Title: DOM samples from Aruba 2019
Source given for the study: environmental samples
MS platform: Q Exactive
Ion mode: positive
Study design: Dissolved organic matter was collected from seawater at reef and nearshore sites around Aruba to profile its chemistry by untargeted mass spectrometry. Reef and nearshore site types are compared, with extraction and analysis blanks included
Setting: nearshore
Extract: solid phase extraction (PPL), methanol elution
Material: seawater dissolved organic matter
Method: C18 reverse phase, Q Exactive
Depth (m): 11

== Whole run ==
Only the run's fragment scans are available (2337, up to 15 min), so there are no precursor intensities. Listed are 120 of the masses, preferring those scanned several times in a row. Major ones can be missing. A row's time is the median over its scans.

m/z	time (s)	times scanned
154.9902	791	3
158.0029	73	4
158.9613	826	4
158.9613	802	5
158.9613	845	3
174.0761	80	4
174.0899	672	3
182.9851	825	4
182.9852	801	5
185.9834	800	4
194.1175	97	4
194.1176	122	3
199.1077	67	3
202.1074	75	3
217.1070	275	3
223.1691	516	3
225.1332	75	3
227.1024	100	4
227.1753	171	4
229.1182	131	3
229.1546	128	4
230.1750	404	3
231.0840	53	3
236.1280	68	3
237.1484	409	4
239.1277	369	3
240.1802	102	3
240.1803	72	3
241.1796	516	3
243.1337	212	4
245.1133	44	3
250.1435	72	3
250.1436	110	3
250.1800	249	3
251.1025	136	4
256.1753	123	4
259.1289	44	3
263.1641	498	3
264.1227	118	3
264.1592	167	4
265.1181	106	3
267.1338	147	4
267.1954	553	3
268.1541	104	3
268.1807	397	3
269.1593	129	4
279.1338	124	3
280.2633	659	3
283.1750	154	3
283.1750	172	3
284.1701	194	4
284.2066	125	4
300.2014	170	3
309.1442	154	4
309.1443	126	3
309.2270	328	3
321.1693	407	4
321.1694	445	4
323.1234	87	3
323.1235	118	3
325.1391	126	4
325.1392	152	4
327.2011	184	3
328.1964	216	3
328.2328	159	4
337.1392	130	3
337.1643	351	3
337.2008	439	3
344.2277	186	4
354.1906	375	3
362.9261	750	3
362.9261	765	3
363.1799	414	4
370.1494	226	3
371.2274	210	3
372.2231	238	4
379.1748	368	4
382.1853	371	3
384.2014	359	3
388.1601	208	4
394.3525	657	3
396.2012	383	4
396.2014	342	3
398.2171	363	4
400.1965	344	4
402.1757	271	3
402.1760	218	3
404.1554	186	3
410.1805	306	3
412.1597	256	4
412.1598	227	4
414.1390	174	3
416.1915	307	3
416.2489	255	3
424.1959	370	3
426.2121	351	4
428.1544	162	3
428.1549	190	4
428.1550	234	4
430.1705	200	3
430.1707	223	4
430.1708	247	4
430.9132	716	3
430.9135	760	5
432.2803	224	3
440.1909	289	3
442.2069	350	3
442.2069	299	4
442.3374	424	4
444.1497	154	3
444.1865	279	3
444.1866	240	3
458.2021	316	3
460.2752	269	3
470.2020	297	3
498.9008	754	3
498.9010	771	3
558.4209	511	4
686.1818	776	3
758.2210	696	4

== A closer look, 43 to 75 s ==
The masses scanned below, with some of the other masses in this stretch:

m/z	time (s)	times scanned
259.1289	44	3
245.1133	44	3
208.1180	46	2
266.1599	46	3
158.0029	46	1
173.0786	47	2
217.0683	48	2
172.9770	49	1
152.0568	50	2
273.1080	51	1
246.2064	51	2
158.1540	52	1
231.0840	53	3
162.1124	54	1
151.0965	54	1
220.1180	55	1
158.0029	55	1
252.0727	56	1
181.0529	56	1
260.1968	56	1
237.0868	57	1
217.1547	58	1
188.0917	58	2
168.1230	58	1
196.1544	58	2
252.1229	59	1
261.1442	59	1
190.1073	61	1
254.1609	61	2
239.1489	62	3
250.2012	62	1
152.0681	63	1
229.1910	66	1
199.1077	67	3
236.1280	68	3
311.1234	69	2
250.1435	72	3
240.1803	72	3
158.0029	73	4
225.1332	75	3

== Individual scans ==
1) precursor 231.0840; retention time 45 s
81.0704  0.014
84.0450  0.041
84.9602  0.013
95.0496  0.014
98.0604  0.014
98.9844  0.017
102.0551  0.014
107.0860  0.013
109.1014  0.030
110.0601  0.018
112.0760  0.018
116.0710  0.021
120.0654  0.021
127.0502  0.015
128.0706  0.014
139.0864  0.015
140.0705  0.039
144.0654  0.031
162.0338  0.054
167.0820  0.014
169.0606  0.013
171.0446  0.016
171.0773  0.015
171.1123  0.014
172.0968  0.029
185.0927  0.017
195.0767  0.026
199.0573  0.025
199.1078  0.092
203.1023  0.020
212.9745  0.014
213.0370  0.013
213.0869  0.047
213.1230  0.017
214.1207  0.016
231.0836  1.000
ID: Tentative composition C8H16NaO6+. This spectrum alone may not be enough to confirm it.

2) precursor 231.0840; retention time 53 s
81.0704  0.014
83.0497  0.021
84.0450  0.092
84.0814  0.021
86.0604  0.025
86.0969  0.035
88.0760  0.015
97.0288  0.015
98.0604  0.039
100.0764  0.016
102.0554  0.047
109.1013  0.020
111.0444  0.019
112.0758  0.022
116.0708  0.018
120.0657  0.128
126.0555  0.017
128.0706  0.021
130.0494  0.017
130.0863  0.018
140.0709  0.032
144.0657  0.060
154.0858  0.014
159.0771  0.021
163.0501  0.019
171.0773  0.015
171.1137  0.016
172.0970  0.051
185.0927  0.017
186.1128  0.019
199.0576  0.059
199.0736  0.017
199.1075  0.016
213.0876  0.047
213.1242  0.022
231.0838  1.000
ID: Neutral losses: CH4O to 199.0576. Low-mass fragments fit 140.0709 C7H10NO2+, 128.0706 C6H10NO2+, 126.0555 C6H8NO2+, 120.0657 C4H10NO3+, 112.0758 C6H10NO+, 102.0554 C4H8NO2+, 98.0604 C5H8NO+, 88.0760 C4H10NO+, 86.0604 C4H8NO+, 84.0450 C4H6NO+, 81.0704 C6H9+. No confident formula. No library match.

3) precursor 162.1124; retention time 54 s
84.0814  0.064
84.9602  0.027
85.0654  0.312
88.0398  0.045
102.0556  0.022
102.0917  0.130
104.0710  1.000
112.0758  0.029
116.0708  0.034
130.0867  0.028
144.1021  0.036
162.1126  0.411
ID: Ion formula C7H16NO3+; adduct and structure open. (p = 0.99).
Peak assignments:
m/z 84.0814 C5H10N+ (loss of C2H6O3)
m/z 85.0654 C5H9O+ (loss of C2H7NO2)
m/z 88.0398 C3H6NO2+ (loss of C4H10O)
m/z 102.0917 C5H12NO+ (loss of C2H4O2)
m/z 104.0710 C4H10NO2+ (loss of C3H6O)
m/z 162.1126 C7H16NO3+ precursor

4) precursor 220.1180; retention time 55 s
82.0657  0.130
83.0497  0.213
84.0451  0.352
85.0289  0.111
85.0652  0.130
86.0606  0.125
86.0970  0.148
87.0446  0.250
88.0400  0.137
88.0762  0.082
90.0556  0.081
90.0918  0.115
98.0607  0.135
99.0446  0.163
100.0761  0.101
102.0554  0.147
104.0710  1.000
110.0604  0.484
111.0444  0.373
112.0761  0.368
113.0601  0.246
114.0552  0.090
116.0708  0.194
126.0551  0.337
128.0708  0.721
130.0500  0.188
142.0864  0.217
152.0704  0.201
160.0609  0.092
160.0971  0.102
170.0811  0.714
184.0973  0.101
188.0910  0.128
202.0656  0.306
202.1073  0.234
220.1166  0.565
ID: Ion C9H18NO5+, likely [M+H]+ of C9H17NO5; structure open. (p = 0.95).
Peak assignments:
m/z 82.0657 C5H8N+
m/z 83.0497 C5H7O+
m/z 84.0451 C4H6NO+
m/z 85.0289 C4H5O2+
m/z 85.0652 C5H9O+
m/z 86.0606 C4H8NO+
m/z 86.0970 C5H12N+
m/z 87.0446 C4H7O2+
m/z 88.0400 C3H6NO2+
m/z 88.0762 C4H10NO+
m/z 90.0556 C3H8NO2+
m/z 90.0918 C4H12NO+
m/z 98.0607 C5H8NO+
m/z 99.0446 C5H7O2+
m/z 100.0761 C5H10NO+
m/z 102.0554 C4H8NO2+
m/z 104.0710 C4H10NO2+
m/z 110.0604 C6H8NO+
m/z 111.0444 C6H7O2+
m/z 112.0761 C6H10NO+
m/z 113.0601 C6H9O2+
m/z 114.0552 C5H8NO2+
m/z 116.0708 C5H10NO2+
m/z 126.0551 C6H8NO2+
m/z 128.0708 C6H10NO2+ (loss of C3H8O3)
m/z 130.0500 C5H8NO3+ (loss of C4H10O2)
m/z 142.0864 C7H12NO2+ (loss of C2H6O3)
m/z 152.0704 C8H10NO2+
m/z 160.0609 C6H10NO4+ (loss of C3H8O)
m/z 160.0971 C7H14NO3+ (loss of C2H4O2)
m/z 170.0811 C8H12NO3+
m/z 184.0973 C9H14NO3+ (loss of 2 H2O)
m/z 188.0910 C8H14NO4+ (loss of CH4O)
m/z 202.1073 C9H16NO4+ (loss of H2O)
m/z 220.1166 C9H18NO5+ precursor

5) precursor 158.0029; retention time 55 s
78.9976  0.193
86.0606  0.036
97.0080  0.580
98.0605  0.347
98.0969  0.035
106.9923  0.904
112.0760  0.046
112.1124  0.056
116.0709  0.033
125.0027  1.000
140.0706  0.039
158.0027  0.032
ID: No confident formula. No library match.

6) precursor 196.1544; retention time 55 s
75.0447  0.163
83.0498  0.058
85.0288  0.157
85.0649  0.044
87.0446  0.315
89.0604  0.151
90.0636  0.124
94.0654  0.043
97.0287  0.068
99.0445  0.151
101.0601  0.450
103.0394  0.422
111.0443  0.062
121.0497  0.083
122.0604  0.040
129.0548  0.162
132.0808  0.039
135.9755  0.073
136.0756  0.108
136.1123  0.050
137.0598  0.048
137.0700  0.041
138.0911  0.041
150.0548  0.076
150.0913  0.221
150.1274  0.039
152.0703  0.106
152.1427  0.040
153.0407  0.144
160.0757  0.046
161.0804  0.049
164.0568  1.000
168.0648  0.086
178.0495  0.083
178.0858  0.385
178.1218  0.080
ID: Tentative composition C8H22NO4+. This spectrum alone may not be enough to confirm it.

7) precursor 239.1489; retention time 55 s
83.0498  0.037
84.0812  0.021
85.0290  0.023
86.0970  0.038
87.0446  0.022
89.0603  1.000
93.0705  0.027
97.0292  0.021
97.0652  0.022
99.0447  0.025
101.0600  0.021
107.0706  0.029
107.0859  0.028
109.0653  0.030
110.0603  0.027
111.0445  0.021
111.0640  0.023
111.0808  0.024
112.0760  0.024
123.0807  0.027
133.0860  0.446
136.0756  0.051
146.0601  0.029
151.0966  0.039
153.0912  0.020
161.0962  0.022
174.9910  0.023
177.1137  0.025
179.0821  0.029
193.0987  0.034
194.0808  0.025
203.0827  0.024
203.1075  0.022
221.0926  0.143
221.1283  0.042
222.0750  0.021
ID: Ranked ion formulas (unconfirmed): C10H23O6+, score 0.83. If right, neutral C10H22O6, [M+H]+. Under C10H23O6+: assigned ions: 133.0860 C6H13O3+, 89.0603 C4H9O2+. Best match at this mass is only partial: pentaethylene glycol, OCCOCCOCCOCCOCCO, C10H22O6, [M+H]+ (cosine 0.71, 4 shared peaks).

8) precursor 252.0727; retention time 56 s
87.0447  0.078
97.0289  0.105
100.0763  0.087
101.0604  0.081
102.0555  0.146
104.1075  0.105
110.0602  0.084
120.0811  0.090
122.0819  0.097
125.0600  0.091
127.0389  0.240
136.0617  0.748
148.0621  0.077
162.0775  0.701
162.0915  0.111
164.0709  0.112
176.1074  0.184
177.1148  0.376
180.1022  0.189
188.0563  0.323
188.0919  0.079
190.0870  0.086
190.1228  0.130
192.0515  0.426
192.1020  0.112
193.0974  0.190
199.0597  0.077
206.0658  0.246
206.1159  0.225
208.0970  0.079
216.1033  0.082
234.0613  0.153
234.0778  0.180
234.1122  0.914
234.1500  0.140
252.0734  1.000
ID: Tentative composition C9H10N5O4+. This spectrum alone may not be enough to confirm it.

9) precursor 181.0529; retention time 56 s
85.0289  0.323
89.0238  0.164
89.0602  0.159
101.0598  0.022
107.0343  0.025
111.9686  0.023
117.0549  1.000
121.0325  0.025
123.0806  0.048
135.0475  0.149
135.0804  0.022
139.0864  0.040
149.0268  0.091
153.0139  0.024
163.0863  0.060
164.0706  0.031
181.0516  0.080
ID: Ion C6H13O4S+, likely [M+H]+ of C6H12O4S; structure open. (p = 0.90).
Peak assignments:
m/z 85.0289 C4H5O2+
m/z 89.0238 C3H5O3+ (loss of C3H8OS)
m/z 89.0602 C4H9O2+ (loss of C2H4O2S)
m/z 117.0549 C5H9O3+ (loss of CH4OS)
m/z 135.0475 C5H11O2S+ (loss of CH2O2)
m/z 149.0268 C5H9O3S+ (loss of CH4O)
m/z 181.0516 C6H13O4S+ precursor

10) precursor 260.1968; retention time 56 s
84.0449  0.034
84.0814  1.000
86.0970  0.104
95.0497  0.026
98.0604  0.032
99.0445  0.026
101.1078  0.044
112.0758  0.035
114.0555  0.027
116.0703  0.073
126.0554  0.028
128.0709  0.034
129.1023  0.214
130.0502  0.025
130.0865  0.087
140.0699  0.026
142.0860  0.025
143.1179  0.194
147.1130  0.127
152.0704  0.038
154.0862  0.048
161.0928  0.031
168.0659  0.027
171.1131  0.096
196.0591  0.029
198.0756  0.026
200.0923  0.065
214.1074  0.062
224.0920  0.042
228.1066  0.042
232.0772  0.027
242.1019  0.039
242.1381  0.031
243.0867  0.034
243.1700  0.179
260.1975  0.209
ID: [M+H]+ of C12H25N3O3. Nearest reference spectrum H-Lys-Leu-OH, CC(C)CC(NC(=O)C(N)CCCCN)C(=O)O; the fit is partial, so an isomer is as likely. Alternative with the same formula: Lysyl-Isoleucine (CCC(C)C(NC(=O)C(N)CCCCN)C(=O)O).
Peak assignments:
m/z 84.0449 C4H6NO+
m/z 84.0814 C5H10N+
m/z 86.0970 C5H12N+
m/z 101.1078 C5H13N2+
m/z 129.1023 C6H13N2O+
m/z 130.0502 C5H8NO3+
m/z 130.0865 C6H12NO2+
m/z 143.1179 C7H15N2O+
m/z 147.1130 C6H15N2O2+
m/z 243.1700 C12H23N2O3+ (loss of NH3)
m/z 260.1975 C12H26N3O3+ precursor

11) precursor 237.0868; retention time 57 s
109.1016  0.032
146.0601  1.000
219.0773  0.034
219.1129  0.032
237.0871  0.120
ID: Ion formula C11H13N2O4+; adduct and structure open. (p = 0.99).
Candidates for C11H12N2O4 [M+H]+, with the chance of each:
3-(3-hydroxy-2-oxo-2,3-dihydro-1H-indol-3-yl)-alanine, NC(CC1(O)C(=O)Nc2ccccc21)C(=O)O, p=34%
O=C(O)C(Cc1c[nH]c2ccc(O)cc12)NO, p=6%
Formylkynurenine, NC(CC(=O)c1ccccc1NC=O)C(=O)O, p=4%
something else, p=56%
Peak assignments:
m/z 146.0601 C9H8NO+ (loss of C2H5NO3)
m/z 237.0871 C11H13N2O4+ precursor

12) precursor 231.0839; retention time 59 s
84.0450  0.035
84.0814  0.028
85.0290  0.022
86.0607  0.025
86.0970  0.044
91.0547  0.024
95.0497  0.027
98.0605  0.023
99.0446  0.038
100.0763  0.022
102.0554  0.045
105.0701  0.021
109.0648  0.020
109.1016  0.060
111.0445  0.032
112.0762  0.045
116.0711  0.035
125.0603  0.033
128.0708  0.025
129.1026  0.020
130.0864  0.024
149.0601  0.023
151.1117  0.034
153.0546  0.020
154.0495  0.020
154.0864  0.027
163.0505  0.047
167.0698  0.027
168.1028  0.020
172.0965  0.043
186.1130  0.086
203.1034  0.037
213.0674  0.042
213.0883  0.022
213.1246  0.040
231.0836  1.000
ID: Low-mass fragments fit 154.0864 C8H12NO2+, 154.0495 C7H8NO3+, 128.0708 C6H10NO2+, 112.0762 C6H10NO+, 105.0701 C8H9+, 102.0554 C4H8NO2+, 100.0763 C5H10NO+, 98.0605 C5H8NO+, 95.0497 C6H7O+, 91.0547 C7H7+, 84.0814 C5H10N+. No confident formula. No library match.

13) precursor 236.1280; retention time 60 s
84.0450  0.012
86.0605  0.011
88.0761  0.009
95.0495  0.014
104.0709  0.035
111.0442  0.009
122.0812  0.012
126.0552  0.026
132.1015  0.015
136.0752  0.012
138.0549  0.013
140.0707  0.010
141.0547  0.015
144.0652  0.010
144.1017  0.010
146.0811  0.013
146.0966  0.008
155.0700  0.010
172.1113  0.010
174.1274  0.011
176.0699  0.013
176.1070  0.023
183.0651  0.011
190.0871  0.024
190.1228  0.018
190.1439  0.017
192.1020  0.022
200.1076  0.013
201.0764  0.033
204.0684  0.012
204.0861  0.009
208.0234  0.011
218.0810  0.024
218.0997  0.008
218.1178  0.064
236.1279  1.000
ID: Ion C13H18NO3+, likely [M+H]+ of C13H17NO3; structure open. (p = 0.72).
Candidates for C13H17NO3 [M+H]+, with the chance of each:
CC(O)C(NCC=Cc1ccccc1)C(=O)O, p=7%
Virosine B, O=C1C=C2CC3C(O)CC2(O1)C1CCCCN31, p=6%
something else, p=87%
Peak assignments:
m/z 84.0450 C4H6NO+
m/z 86.0605 C4H8NO+
m/z 88.0761 C4H10NO+
m/z 95.0495 C6H7O+
m/z 104.0709 C4H10NO2+
m/z 111.0442 C6H7O2+
m/z 122.0812 C4H12NO3+
m/z 126.0552 C6H8NO2+
m/z 132.1015 C6H14NO2+
m/z 136.0752 C8H10NO+
m/z 138.0549 C7H8NO2+ (loss of C6H10O)
m/z 140.0707 C7H10NO2+ (loss of C6H8O)
m/z 141.0547 C7H9O3+ (loss of C6H9N)
m/z 144.0652 C6H10NO3+ (loss of C7H8)
m/z 144.1017 C7H14NO2+ (loss of C6H4O)
m/z 146.0811 C6H12NO3+ (loss of C7H6)
m/z 146.0966 C10H12N+ (loss of C3H6O3)
m/z 155.0700 C8H11O3+ (loss of C5H7N)
m/z 172.1113 C12H14N+ (loss of CH2O2 + H2O)
m/z 174.1274 C12H16N+ (loss of CH2O3)
m/z 176.0699 C10H10NO2+ (loss of C3H8O)
m/z 176.1070 C11H14NO+ (loss of C2H4O2)
m/z 190.0871 C11H12NO2+ (loss of C2H6O)
m/z 190.1228 C12H16NO+ (loss of CH2O2)
m/z 192.1020 C11H14NO2+ (loss of C2H4O)
m/z 200.1076 C13H14NO+ (loss of 2 H2O)
m/z 218.1178 C13H16NO2+ (loss of H2O)
m/z 236.1279 C13H18NO3+ precursor

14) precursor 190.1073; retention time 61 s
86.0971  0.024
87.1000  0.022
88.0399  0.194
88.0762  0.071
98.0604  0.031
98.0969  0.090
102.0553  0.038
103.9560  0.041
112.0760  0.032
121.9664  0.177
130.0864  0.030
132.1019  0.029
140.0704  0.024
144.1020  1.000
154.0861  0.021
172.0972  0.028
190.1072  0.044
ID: Level 3: related to the [M+H]+ ion of a known compound, CC(C)C(NC(CO)C(=O)O)C(=O)O, with -O (-15.9949 Da). (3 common, 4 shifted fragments) Ion C8H16NO4+, neutral C8H15NO4. The link is tentative.
Peak assignments:
m/z 86.0971 C5H12N+
m/z 88.0399 C3H6NO2+
m/z 98.0969 C6H12N+ (loss of C2H4O4)
m/z 132.1019 C6H14NO2+ (loss of C2H2O2)
m/z 144.1020 C7H14NO2+ (loss of CH2O2)
m/z 172.0972 C8H14NO3+ (loss of H2O)
m/z 190.1072 C8H16NO4+ precursor

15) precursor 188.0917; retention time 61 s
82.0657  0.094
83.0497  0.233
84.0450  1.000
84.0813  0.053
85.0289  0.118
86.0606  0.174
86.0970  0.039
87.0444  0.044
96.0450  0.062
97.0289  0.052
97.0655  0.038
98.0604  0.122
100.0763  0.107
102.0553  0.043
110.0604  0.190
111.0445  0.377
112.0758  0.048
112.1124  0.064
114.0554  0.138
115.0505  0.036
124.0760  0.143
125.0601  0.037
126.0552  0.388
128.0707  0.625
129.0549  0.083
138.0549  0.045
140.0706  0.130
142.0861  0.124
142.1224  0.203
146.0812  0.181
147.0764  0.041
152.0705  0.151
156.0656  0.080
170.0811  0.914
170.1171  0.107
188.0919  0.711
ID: Ion formula C8H14NO4+; adduct and structure open. (p = 1.00).
Peak assignments:
m/z 82.0657 C5H8N+
m/z 83.0497 C5H7O+
m/z 84.0450 C4H6NO+
m/z 84.0813 C5H10N+
m/z 85.0289 C4H5O2+
m/z 86.0606 C4H8NO+
m/z 87.0444 C4H7O2+
m/z 96.0450 C5H6NO+ (loss of C3H8O3)
m/z 97.0289 C5H5O2+ (loss of C3H9NO2)
m/z 98.0604 C5H8NO+ (loss of C3H6O3)
m/z 100.0763 C5H10NO+ (loss of C3H4O3)
m/z 102.0553 C4H8NO2+ (loss of C4H6O2)
m/z 110.0604 C6H8NO+ (loss of C2H6O3)
m/z 111.0445 C6H7O2+ (loss of C2H7NO2)
m/z 112.0758 C6H10NO+ (loss of C2H4O3)
m/z 114.0554 C5H8NO2+ (loss of C3H6O2)
m/z 124.0760 C7H10NO+ (loss of CH2O2 + H2O)
m/z 126.0552 C6H8NO2+ (loss of C2H6O2)
m/z 128.0707 C6H10NO2+ (loss of C2H4O2)
m/z 129.0549 C6H9O3+ (loss of C2H5NO)
m/z 138.0549 C7H8NO2+
m/z 140.0706 C7H10NO2+ (loss of CH4O2)
m/z 142.0861 C7H12NO2+ (loss of CH2O2)
m/z 146.0812 C6H12NO3+ (loss of C2H2O)
m/z 152.0705 C8H10NO2+ (loss of 2 H2O)
m/z 156.0656 C7H10NO3+ (loss of CH4O)
m/z 170.0811 C8H12NO3+ (loss of H2O)
m/z 188.0919 C8H14NO4+ precursor

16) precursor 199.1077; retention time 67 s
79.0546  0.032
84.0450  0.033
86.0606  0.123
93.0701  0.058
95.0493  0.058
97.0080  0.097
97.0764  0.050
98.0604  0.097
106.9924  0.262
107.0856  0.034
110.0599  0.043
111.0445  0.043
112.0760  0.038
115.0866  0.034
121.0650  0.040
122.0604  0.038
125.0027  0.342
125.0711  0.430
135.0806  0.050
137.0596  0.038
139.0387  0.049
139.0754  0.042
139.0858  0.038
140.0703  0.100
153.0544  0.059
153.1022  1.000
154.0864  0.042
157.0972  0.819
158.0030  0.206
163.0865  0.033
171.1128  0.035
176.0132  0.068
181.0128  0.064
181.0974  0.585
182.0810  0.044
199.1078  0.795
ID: Ion formula C9H15N2O3+; adduct and structure open. (p = 1.00).
Peak assignments:
m/z 86.0606 C4H8NO+
m/z 93.0701 C7H9+
m/z 95.0493 C6H7O+
m/z 97.0764 C5H9N2+
m/z 98.0604 C5H8NO+
m/z 110.0599 C6H8NO+ (loss of C3H7NO2)
m/z 111.0445 C6H7O2+ (loss of C3H8N2O)
m/z 125.0711 C6H9N2O+ (loss of C3H6O2)
m/z 139.0387 C7H7O3+ (loss of C2H8N2)
m/z 139.0754 C8H11O2+ (loss of CH4N2O)
m/z 140.0703 C7H10NO2+ (loss of C2H5NO)
m/z 153.0544 C8H9O3+ (loss of CH6N2)
m/z 153.1022 C8H13N2O+ (loss of CH2O2)
m/z 154.0864 C8H12NO2+ (loss of CH3NO)
m/z 157.0972 C7H13N2O2+ (loss of C2H2O)
m/z 181.0974 C9H13N2O2+ (loss of H2O)
m/z 182.0810 C9H12NO3+ (loss of NH3)
m/z 199.1078 C9H15N2O3+ precursor

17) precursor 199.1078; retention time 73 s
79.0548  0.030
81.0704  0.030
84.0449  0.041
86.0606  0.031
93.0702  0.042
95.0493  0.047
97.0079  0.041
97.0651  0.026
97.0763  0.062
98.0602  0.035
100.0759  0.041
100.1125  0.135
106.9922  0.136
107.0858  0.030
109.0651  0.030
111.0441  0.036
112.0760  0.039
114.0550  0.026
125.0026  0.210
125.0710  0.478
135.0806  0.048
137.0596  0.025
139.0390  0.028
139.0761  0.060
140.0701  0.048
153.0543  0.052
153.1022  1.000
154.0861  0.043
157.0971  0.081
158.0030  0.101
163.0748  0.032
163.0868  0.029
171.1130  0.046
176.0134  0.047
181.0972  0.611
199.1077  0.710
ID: Ion formula C9H15N2O3+; adduct and structure open. (p = 1.00).
Peak assignments:
m/z 84.0449 C4H6NO+
m/z 93.0702 C7H9+
m/z 95.0493 C6H7O+
m/z 97.0763 C5H9N2+
m/z 100.0759 C5H10NO+ (loss of C4H5NO2)
m/z 100.1125 C6H14N+ (loss of C3HNO3)
m/z 125.0710 C6H9N2O+ (loss of C3H6O2)
m/z 139.0761 C8H11O2+ (loss of CH4N2O)
m/z 140.0701 C7H10NO2+ (loss of C2H5NO)
m/z 153.0543 C8H9O3+ (loss of CH6N2)
m/z 153.1022 C8H13N2O+ (loss of CH2O2)
m/z 154.0861 C8H12NO2+ (loss of CH3NO)
m/z 157.0971 C7H13N2O2+ (loss of C2H2O)
m/z 171.1130 C8H15N2O2+ (loss of CO)
m/z 181.0972 C9H13N2O2+ (loss of H2O)
m/z 199.1077 C9H15N2O3+ precursor

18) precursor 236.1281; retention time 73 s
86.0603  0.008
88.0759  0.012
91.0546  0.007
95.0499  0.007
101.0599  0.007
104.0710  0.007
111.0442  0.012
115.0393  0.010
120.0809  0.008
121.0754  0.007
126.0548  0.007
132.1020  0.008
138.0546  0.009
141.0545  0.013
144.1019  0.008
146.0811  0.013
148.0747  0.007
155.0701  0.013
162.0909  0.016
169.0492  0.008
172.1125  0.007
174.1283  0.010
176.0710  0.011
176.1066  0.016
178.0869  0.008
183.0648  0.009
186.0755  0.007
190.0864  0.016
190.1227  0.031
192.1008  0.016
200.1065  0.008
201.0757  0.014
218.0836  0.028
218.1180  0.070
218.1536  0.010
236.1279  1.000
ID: Ion formula C13H18NO3+; adduct and structure open. (p = 1.00).
Peak assignments:
m/z 86.0603 C4H8NO+
m/z 88.0759 C4H10NO+
m/z 91.0546 C7H7+
m/z 95.0499 C6H7O+
m/z 101.0599 C5H9O2+
m/z 104.0710 C4H10NO2+
m/z 111.0442 C6H7O2+
m/z 115.0393 C5H7O3+
m/z 120.0809 C8H10N+
m/z 126.0548 C6H8NO2+
m/z 132.1020 C6H14NO2+
m/z 138.0546 C7H8NO2+ (loss of C6H10O)
m/z 141.0545 C7H9O3+ (loss of C6H9N)
m/z 144.1019 C7H14NO2+ (loss of C6H4O)
m/z 146.0811 C6H12NO3+ (loss of C7H6)
m/z 155.0701 C8H11O3+ (loss of C5H7N)
m/z 162.0909 C10H12NO+ (loss of C3H6O2)
m/z 172.1125 C12H14N+ (loss of CH2O2 + H2O)
m/z 174.1283 C12H16N+ (loss of CH2O3)
m/z 176.0710 C10H10NO2+ (loss of C3H8O)
m/z 176.1066 C11H14NO+ (loss of C2H4O2)
m/z 178.0869 C10H12NO2+ (loss of C3H6O)
m/z 190.0864 C11H12NO2+ (loss of C2H6O)
m/z 190.1227 C12H16NO+ (loss of CH2O2)
m/z 200.1065 C13H14NO+ (loss of 2 H2O)
m/z 218.1180 C13H16NO2+ (loss of H2O)
m/z 236.1279 C13H18NO3+ precursor

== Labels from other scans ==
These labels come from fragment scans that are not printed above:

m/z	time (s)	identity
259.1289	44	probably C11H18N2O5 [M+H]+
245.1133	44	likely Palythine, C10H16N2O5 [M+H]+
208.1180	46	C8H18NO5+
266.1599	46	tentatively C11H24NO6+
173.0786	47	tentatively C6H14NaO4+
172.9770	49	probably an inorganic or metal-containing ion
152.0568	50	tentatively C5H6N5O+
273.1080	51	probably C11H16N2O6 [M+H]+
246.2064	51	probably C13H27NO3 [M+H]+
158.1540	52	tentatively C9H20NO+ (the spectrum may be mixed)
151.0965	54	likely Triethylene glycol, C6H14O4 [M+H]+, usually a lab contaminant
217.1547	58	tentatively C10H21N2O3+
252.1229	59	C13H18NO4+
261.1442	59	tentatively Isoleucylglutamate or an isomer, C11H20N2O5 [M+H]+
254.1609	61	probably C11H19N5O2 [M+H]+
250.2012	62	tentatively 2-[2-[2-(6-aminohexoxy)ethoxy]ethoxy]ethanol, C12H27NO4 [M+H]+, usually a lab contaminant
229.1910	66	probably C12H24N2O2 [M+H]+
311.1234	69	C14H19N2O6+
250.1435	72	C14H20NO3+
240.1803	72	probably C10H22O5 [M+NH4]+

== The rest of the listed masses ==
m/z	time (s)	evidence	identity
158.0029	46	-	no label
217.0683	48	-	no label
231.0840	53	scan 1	tentatively C8H16NaO6+
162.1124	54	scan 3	C7H16NO3+
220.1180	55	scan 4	probably C9H17NO5 [M+H]+
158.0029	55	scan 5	no label
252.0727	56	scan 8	tentatively C9H10N5O4+
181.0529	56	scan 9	probably C6H12O4S [M+H]+
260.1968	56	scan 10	tentatively H-Lys-Leu-OH or an isomer, C12H25N3O3 [M+H]+
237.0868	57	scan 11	C11H13N2O4+
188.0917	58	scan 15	C8H14NO4+
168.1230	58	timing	probably [M+NH4]+ of the molecule that gives 151.0965 (likely Triethylene glycol), usually a lab contaminant
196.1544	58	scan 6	tentatively C8H22NO4+
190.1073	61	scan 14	probably C8H15NO4 [M+H]+
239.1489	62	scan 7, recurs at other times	no label (perhaps background, or a peak's tail)
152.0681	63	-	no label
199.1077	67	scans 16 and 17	C9H15N2O3+
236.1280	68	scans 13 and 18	probably C13H17NO3 [M+H]+
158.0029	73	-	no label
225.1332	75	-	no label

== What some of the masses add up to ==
- At 54 s, 2 masses probably come from one molecule, likely Triethylene glycol (C6H14O4), usually a lab contaminant: 151.0965 [M+H]+ and 168.1230 [M+NH4]+.